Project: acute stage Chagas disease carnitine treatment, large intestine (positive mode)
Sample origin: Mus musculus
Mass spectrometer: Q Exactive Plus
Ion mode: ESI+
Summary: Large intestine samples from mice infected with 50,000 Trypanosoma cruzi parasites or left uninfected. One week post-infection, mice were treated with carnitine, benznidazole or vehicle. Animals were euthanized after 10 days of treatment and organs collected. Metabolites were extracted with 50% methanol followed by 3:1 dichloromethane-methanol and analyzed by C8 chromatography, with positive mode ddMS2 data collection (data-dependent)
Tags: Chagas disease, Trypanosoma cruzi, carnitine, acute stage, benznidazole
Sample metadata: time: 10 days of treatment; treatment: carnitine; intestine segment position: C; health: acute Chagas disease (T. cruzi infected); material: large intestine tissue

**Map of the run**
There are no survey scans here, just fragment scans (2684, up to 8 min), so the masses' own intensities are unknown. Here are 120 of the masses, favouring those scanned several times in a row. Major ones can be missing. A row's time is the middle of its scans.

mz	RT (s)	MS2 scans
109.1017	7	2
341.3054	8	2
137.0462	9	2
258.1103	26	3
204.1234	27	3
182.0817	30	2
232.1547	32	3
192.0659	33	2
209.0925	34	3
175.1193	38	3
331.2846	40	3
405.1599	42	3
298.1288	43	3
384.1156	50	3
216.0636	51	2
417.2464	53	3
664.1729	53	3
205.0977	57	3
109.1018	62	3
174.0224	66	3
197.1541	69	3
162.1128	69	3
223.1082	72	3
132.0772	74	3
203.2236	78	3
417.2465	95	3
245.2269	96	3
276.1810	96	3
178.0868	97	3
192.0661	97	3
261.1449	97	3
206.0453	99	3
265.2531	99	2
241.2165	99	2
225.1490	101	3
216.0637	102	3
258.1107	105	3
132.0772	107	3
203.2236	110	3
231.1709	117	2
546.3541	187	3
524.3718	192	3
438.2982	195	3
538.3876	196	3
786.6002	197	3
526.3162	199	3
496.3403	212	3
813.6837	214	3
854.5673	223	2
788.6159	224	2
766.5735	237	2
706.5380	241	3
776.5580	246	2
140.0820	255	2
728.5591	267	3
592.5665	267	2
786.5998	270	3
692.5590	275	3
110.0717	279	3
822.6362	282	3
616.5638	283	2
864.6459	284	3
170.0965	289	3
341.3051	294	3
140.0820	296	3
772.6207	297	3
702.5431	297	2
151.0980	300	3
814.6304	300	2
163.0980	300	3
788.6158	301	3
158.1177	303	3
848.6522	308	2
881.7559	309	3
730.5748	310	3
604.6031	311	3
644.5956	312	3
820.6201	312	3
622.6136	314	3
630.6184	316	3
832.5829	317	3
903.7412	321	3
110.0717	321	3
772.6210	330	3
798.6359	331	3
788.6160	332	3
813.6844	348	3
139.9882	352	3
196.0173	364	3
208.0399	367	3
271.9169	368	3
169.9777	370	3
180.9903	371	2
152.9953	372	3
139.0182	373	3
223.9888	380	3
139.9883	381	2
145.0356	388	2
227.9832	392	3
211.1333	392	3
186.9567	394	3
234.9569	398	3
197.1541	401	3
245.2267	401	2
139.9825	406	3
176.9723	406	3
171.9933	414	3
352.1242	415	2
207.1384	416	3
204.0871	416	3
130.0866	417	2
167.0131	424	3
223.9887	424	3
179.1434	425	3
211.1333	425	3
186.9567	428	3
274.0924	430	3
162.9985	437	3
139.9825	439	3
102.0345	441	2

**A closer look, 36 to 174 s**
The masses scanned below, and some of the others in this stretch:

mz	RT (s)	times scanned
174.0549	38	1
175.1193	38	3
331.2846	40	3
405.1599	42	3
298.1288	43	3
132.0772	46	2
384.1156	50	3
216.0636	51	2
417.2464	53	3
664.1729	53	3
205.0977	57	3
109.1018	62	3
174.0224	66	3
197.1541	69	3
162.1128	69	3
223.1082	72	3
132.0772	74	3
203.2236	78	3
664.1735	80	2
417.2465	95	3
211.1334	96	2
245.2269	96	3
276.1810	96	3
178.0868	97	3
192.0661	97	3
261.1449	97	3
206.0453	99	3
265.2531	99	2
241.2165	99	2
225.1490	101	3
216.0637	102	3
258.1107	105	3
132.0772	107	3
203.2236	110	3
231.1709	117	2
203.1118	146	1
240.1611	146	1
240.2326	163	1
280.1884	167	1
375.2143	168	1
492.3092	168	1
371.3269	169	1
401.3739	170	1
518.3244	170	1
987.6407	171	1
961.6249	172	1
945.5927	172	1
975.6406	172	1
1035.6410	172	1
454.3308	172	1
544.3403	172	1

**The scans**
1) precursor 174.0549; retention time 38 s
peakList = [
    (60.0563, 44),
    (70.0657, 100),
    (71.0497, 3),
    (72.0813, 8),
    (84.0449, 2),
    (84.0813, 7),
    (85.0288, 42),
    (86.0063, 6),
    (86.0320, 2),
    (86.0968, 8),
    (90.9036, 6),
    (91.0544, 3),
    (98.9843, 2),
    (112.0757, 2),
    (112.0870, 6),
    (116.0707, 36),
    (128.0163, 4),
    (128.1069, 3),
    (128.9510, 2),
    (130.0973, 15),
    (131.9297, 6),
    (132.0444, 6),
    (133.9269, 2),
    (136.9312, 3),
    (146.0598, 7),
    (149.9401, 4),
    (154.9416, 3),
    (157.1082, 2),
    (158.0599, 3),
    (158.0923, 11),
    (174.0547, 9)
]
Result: Tentative composition C10H8NO2+.

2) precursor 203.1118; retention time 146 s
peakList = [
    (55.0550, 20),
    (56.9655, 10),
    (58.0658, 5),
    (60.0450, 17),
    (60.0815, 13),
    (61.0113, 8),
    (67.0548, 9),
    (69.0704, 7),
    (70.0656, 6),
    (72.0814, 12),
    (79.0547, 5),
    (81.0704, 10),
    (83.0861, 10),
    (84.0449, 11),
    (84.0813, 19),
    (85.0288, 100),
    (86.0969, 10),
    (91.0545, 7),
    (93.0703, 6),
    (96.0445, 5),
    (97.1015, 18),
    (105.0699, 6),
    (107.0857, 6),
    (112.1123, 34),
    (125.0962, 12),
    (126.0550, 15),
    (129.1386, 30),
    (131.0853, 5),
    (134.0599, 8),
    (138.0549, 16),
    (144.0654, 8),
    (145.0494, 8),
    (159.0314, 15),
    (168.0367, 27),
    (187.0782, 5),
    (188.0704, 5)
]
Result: Fragments with one fitting formula: 144.0654 C6H10NO3+, 97.1015 C7H13+, 85.0288 C4H5O2+, 83.0861 C6H11+, 81.0704 C6H9+, 69.0704 C5H9+, 67.0548 C5H7+, 60.0450 C2H6NO+, 55.0550 C4H7+. Often a marker: 85.0288 (the acylcarnitine marker); isomers are possible.

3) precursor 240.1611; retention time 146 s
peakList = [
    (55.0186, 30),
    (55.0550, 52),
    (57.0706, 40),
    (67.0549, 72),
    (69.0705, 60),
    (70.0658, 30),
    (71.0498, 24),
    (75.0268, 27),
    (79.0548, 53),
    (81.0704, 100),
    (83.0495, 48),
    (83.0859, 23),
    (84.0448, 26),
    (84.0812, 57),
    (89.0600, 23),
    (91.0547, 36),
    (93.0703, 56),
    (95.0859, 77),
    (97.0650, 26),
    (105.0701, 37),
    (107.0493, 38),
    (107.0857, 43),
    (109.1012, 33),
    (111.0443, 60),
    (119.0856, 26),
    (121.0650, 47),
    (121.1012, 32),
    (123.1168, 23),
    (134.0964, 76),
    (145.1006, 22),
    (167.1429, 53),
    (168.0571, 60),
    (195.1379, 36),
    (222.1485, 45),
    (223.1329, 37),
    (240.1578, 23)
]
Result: Tentative composition C13H22NO3+.
Fragment ions:
- 240.1578 = C13H22NO3+ (precursor)
- 223.1329 = C13H19O3+
- 222.1485 = C13H20NO2+
- 195.1379 = C12H19O2+
- 167.1429 = C11H19O+
- 145.1006 = C11H13+
- 134.0964 = C9H12N+
- 123.1168 = C9H15+
- 121.1012 = C9H13+
- 121.0650 = C8H9O+
- 119.0856 = C9H11+
- 111.0443 = C6H7O2+
- 109.1012 = C8H13+
- 107.0857 = C8H11+
- 107.0493 = C7H7O+
- 105.0701 = C8H9+
- 97.0650 = C6H9O+
- 95.0859 = C7H11+
- 93.0703 = C7H9+
- 91.0547 = C7H7+
- 84.0812 = C5H10N+
- 84.0448 = C4H6NO+
- 83.0859 = C6H11+
- 83.0495 = C5H7O+
- 81.0704 = C6H9+
- 79.0548 = C6H7+
- 71.0498 = C4H7O+
- 70.0658 = C4H8N+
- 69.0705 = C5H9+
- 67.0549 = C5H7+
- 57.0706 = C4H9+
- 55.0550 = C4H7+
- 55.0186 = C3H3O+

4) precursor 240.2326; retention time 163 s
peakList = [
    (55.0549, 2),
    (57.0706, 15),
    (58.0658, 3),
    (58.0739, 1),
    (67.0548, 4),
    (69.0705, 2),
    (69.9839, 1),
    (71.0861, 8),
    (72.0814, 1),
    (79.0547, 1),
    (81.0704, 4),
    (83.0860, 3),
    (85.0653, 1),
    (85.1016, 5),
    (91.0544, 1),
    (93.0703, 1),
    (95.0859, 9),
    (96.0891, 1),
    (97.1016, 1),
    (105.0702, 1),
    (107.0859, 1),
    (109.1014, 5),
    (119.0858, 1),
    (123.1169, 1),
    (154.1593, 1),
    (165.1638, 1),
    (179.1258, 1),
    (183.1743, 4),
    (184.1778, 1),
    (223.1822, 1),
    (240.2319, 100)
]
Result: Ion formula C15H30NO+; adduct and structure open.
Fragment ions:
- 240.2319 = C15H30NO+ (precursor)
- 183.1743 = C12H23O+
- 165.1638 = C12H21+
- 154.1593 = C10H20N+
- 123.1169 = C9H15+
- 109.1014 = C8H13+
- 107.0859 = C8H11+
- 105.0702 = C8H9+
- 97.1016 = C7H13+
- 95.0859 = C7H11+
- 93.0703 = C7H9+
- 91.0544 = C7H7+
- 85.1016 = C6H13+
- 83.0860 = C6H11+
- 81.0704 = C6H9+
- 79.0547 = C6H7+
- 72.0814 = C4H10N+
- 71.0861 = C5H11+
- 69.0705 = C5H9+
- 67.0548 = C5H7+
- 58.0658 = C3H8N+
- 57.0706 = C4H9+
- 55.0549 = C4H7+

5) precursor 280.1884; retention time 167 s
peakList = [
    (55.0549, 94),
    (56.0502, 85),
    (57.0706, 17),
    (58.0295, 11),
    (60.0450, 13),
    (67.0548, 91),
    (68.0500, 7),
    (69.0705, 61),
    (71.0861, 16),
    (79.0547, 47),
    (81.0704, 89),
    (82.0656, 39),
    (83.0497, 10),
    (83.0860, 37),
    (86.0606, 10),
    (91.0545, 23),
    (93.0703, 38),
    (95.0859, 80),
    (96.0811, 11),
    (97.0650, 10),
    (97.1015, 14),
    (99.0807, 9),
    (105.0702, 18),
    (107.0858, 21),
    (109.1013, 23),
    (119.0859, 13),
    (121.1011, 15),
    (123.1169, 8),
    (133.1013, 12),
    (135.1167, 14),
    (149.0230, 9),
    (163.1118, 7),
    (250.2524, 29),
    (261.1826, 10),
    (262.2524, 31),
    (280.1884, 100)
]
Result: Ion formula C14H27NNaO3+; adduct and structure open. Another ion of the same compound would help confirm this.
Fragment ions:
- 280.1884 = C14H27NNaO3+ (precursor)
- 163.1118 = C11H15O+
- 135.1167 = C10H15+
- 133.1013 = C10H13+
- 123.1169 = C9H15+
- 121.1011 = C9H13+
- 119.0859 = C9H11+
- 109.1013 = C8H13+
- 107.0858 = C8H11+
- 105.0702 = C8H9+
- 99.0807 = C6H11O+
- 97.1015 = C7H13+
- 97.0650 = C6H9O+
- 96.0811 = C6H10N+
- 95.0859 = C7H11+
- 93.0703 = C7H9+
- 91.0545 = C7H7+
- 86.0606 = C4H8NO+
- 83.0860 = C6H11+
- 83.0497 = C5H7O+
- 82.0656 = C5H8N+
- 81.0704 = C6H9+
- 79.0547 = C6H7+
- 71.0861 = C5H11+
- 69.0705 = C5H9+
- 68.0500 = C4H6N+
- 67.0548 = C5H7+
- 60.0450 = C2H6NO+
- 58.0295 = C2H4NO+
- 57.0706 = C4H9+
- 56.0502 = C3H6N+
- 55.0549 = C4H7+

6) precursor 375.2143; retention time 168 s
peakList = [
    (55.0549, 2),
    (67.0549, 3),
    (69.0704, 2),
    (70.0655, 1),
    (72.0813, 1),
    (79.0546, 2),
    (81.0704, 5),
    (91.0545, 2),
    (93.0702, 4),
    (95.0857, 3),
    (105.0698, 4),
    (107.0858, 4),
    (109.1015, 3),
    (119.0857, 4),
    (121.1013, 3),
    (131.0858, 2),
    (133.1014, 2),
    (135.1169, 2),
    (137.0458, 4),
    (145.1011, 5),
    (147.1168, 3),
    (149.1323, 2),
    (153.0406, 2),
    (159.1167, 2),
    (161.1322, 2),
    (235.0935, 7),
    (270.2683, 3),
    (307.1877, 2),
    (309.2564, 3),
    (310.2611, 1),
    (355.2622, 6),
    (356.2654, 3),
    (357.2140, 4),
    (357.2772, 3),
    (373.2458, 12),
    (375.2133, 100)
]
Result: Fragments with one fitting formula: 161.1322 C12H17+, 159.1167 C12H15+, 149.1323 C11H17+, 147.1168 C11H15+, 145.1011 C11H13+, 135.1169 C10H15+, 133.1014 C10H13+, 131.0858 C10H11+, 121.1013 C9H13+, 119.0857 C9H11+, 109.1015 C8H13+, 107.0858 C8H11+, 105.0698 C8H9+, 95.0857 C7H11+, 93.0702 C7H9+, 91.0545 C7H7+, 81.0704 C6H9+, 79.0546 C6H7+, 72.0813 C4H10N+, 70.0655 C4H8N+, 69.0704 C5H9+, 67.0549 C5H7+, 55.0549 C4H7+. Often a marker: 91.0545 (benzyl or tropylium); isomers are possible.

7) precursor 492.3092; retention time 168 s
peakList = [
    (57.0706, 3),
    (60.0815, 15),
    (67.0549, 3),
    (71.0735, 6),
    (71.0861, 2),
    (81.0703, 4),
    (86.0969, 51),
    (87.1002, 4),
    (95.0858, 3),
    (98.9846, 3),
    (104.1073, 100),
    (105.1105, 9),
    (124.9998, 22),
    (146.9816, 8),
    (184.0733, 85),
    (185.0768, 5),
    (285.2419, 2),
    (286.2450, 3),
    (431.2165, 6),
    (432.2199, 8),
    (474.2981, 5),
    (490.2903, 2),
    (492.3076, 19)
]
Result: A weak lead: LPC 16:2, C24H46NO7P, [M+H]+.
Fragment ions:
- 492.3076 = C24H47NO7P+ (precursor)
- 474.2981 = C24H45NO6P+
- 184.0733 = C5H15NO4P+
- 124.9998 = C2H6O4P+
- 104.1073 = C5H14NO+
- 86.0969 = C5H12N+
- 60.0815 = C3H10N+

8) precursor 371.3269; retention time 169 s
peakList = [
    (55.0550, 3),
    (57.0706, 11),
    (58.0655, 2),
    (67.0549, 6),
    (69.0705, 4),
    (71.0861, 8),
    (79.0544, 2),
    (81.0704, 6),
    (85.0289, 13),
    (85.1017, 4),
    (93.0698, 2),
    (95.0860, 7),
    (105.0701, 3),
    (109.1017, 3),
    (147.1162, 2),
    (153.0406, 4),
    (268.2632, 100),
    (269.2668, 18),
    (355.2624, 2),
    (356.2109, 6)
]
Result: Tentative: Myristamidopropyl betaine (C21H43N2O3, [M]+), CCCCCCCCCCCCCC(=O)NCCC[N+](C)(C)CC(=O)O, or a close isomer. The spectrum does not place double bonds or branches.
Fragment ions:
- 268.2632 = C17H34NO+
- 109.1017 = C8H13+
- 95.0860 = C7H11+
- 85.1017 = C6H13+
- 81.0704 = C6H9+
- 71.0861 = C5H11+
- 69.0705 = C5H9+
- 67.0549 = C5H7+
- 57.0706 = C4H9+
- 55.0550 = C4H7+

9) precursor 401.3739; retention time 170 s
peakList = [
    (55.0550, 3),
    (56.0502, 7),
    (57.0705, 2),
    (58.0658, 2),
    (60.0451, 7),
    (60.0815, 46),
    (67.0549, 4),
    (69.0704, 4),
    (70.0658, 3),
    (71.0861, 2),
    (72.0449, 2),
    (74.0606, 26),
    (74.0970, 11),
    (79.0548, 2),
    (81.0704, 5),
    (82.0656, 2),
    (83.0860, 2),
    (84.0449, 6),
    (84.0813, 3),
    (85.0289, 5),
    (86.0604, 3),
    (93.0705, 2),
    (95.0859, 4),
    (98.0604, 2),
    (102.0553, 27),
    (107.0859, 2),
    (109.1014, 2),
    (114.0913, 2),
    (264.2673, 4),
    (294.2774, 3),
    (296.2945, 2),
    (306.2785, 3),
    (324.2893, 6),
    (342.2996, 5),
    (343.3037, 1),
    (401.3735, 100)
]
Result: Formula candidates: C23H49N2O3+, score 0.65. The first would be C23H48N2O3 as [M+H]+. Assuming C23H49N2O3+: fragment formulas: 342.2996 C20H40NO3+, 324.2893 C20H38NO2+, 306.2785 C20H36NO+, 109.1014 C8H13+, 107.0859 C8H11+, 102.0553 C4H8NO2+, 98.0604 C5H8NO+, 95.0859 C7H11+, 86.0604 C4H8NO+, 85.0289 C4H5O2+, 84.0813 C5H10N+, 84.0449 C4H6NO+, 83.0860 C6H11+, 82.0656 C5H8N+, 81.0704 C6H9+, 79.0548 C6H7+, 74.0970 C4H12N+, 74.0606 C3H8NO+, 72.0449 C3H6NO+, 70.0658 C4H8N+, 69.0704 C5H9+, 67.0549 C5H7+, 60.0815 C3H10N+, 60.0451 C2H6NO+, 58.0658 C3H8N+, 57.0705 C4H9+, 56.0502 C3H6N+, 55.0550 C4H7+. Neutral losses: C3H9N to 342.2996.

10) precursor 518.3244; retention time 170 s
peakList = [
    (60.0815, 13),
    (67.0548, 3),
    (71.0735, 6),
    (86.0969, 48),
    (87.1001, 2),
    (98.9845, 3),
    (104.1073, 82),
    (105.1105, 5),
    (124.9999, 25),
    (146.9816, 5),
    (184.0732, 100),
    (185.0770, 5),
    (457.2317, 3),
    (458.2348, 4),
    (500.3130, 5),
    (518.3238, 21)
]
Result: Tentative composition C24H50NNaO7P+. Class: Glycerophospholipids. Another ion of the same compound would help confirm this.
Fragment ions:
- 518.3238 = C24H50NNaO7P+ (precursor)
- 500.3130 = C24H48NNaO6P+
- 146.9816 = C2H5NaO4P+
- 104.1073 = C5H14NO+
- 86.0969 = C5H12N+
- 60.0815 = C3H10N+

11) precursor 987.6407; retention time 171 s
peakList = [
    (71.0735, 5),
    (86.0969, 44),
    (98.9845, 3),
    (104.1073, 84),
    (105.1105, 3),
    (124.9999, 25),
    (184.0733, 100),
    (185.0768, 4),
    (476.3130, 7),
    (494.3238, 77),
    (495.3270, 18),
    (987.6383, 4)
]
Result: Tentative composition C48H97N2O14P2+. Class: Glycerophospholipids.
Fragment ions:
- 987.6383 = C48H97N2O14P2+ (precursor)
- 476.3130 = C24H47NO6P+
- 184.0733 = C5H15NO4P+
- 124.9999 = C2H6O4P+
- 104.1073 = C5H14NO+
- 86.0969 = C5H12N+

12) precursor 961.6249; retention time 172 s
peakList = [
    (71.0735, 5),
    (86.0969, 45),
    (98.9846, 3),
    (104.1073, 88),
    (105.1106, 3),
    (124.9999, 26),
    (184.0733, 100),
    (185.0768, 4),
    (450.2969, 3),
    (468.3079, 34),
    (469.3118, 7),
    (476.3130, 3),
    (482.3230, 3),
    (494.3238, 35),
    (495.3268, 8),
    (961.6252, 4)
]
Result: Fragments with one fitting formula: 104.1073 C5H14NO+, 86.0969 C5H12N+. Often a marker: 104.1073 (choline); isomers are possible.

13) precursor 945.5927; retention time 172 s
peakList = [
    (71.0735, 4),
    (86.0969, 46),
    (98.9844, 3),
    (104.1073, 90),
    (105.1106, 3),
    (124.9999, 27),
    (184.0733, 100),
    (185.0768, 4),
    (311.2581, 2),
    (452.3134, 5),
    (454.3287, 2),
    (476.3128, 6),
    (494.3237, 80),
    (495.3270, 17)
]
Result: Fragments with one fitting formula: 104.1073 C5H14NO+, 86.0969 C5H12N+. Often a marker: 104.1073 (choline); isomers are possible.

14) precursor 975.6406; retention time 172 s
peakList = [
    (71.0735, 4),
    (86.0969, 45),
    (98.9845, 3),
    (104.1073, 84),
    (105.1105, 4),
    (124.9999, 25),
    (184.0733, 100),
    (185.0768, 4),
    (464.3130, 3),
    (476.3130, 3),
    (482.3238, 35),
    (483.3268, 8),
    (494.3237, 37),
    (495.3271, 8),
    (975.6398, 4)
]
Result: Fragments with one fitting formula: 104.1073 C5H14NO+, 86.0969 C5H12N+. Often a marker: 104.1073 (choline); isomers are possible.

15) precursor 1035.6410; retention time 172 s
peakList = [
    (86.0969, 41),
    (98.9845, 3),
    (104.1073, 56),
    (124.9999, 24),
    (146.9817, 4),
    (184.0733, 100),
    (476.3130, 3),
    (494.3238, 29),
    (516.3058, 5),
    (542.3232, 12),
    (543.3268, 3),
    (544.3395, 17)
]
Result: A weak lead: LPC 18:3, C26H48NO7P, [2M+H]+. Another ion of the same compound would help confirm this.
Fragment ions:
- 184.0733 = C5H15NO4P+
- 124.9999 = C2H6O4P+
- 104.1073 = C5H14NO+
- 86.0969 = C5H12N+

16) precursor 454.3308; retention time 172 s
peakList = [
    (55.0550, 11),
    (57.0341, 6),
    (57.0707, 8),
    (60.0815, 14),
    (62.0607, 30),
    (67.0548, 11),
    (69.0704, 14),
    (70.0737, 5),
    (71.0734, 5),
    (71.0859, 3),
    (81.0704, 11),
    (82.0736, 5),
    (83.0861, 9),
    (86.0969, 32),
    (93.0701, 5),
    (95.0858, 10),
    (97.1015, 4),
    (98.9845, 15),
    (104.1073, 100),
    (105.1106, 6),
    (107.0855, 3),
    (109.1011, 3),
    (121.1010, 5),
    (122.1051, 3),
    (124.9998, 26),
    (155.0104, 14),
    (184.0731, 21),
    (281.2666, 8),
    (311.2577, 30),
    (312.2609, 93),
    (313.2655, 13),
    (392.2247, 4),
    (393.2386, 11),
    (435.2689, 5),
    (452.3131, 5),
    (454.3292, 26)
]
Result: A weak lead: LPC O-14:0, C22H48NO6P, [M+H]+.
Fragment ions:
- 454.3292 = C22H49NO6P+ (precursor)
- 311.2577 = C19H35O3+
- 184.0731 = C5H15NO4P+
- 155.0104 = C3H8O5P+
- 124.9998 = C2H6O4P+
- 121.1010 = C9H13+
- 104.1073 = C5H14NO+
- 98.9845 = H4O4P+
- 97.1015 = C7H13+
- 95.0858 = C7H11+
- 93.0701 = C7H9+
- 86.0969 = C5H12N+
- 83.0861 = C6H11+
- 81.0704 = C6H9+
- 69.0704 = C5H9+
- 67.0548 = C5H7+
- 62.0607 = C2H8NO+
- 60.0815 = C3H10N+
- 57.0707 = C4H9+
- 57.0341 = C3H5O+
- 55.0550 = C4H7+

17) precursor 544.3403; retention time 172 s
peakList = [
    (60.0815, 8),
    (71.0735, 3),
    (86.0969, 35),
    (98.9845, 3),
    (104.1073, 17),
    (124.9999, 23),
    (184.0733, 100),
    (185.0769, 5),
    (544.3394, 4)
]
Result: Tentative composition C26H52NNaO7P+. Another ion of the same compound would help confirm this.
Fragment ions:
- 544.3394 = C26H52NNaO7P+ (precursor)
- 104.1073 = C5H14NO+
- 86.0969 = C5H12N+
- 60.0815 = C3H10N+

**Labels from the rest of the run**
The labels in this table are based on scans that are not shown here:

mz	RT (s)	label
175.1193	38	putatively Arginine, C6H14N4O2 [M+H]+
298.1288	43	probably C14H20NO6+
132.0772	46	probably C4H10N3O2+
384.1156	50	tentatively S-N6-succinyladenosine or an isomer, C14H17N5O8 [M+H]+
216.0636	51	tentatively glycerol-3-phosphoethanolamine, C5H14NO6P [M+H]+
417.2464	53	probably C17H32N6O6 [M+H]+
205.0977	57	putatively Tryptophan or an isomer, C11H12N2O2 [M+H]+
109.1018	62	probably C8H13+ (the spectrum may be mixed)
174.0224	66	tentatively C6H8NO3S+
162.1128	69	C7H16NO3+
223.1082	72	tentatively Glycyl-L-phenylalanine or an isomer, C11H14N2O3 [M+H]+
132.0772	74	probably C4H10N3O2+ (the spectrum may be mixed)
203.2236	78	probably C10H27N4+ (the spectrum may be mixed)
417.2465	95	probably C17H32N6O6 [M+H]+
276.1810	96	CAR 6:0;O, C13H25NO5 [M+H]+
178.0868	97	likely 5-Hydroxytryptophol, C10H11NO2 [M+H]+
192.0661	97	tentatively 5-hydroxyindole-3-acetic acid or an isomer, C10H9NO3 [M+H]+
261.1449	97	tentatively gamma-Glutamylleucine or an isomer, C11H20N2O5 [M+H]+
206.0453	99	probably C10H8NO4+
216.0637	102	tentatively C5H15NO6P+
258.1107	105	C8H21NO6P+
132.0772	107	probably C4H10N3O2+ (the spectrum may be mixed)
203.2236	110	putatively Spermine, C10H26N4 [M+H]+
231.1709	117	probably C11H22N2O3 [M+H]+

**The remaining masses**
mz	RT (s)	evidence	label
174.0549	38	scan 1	tentatively C10H8NO2+
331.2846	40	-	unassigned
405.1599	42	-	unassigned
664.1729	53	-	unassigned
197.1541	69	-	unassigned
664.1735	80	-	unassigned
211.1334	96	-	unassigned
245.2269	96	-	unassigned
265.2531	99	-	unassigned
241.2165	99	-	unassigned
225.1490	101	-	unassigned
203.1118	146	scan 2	unassigned
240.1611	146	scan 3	tentatively C13H22NO3+
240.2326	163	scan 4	C15H30NO+
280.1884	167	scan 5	probably C14H27NNaO3+
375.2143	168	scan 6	unassigned
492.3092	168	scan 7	tentatively LPC 16:2, C24H46NO7P [M+H]+
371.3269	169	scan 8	tentatively Myristamidopropyl betaine or an isomer, C21H43N2O3 [M]+, usually a lab contaminant
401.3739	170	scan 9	unassigned
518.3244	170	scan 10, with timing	tentatively C24H50NNaO7P+, though it may just be [M+H]+ of the molecule that gives 1035.6410 (tentatively LPC 18:3)
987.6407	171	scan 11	tentatively C48H97N2O14P2+
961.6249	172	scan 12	unassigned
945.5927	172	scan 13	unassigned
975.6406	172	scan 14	unassigned
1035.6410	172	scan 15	tentatively LPC 18:3, C26H48NO7P [2M+H]+
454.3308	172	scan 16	tentatively LPC O-14:0, C22H48NO6P [M+H]+
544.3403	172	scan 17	tentatively C26H52NNaO7P+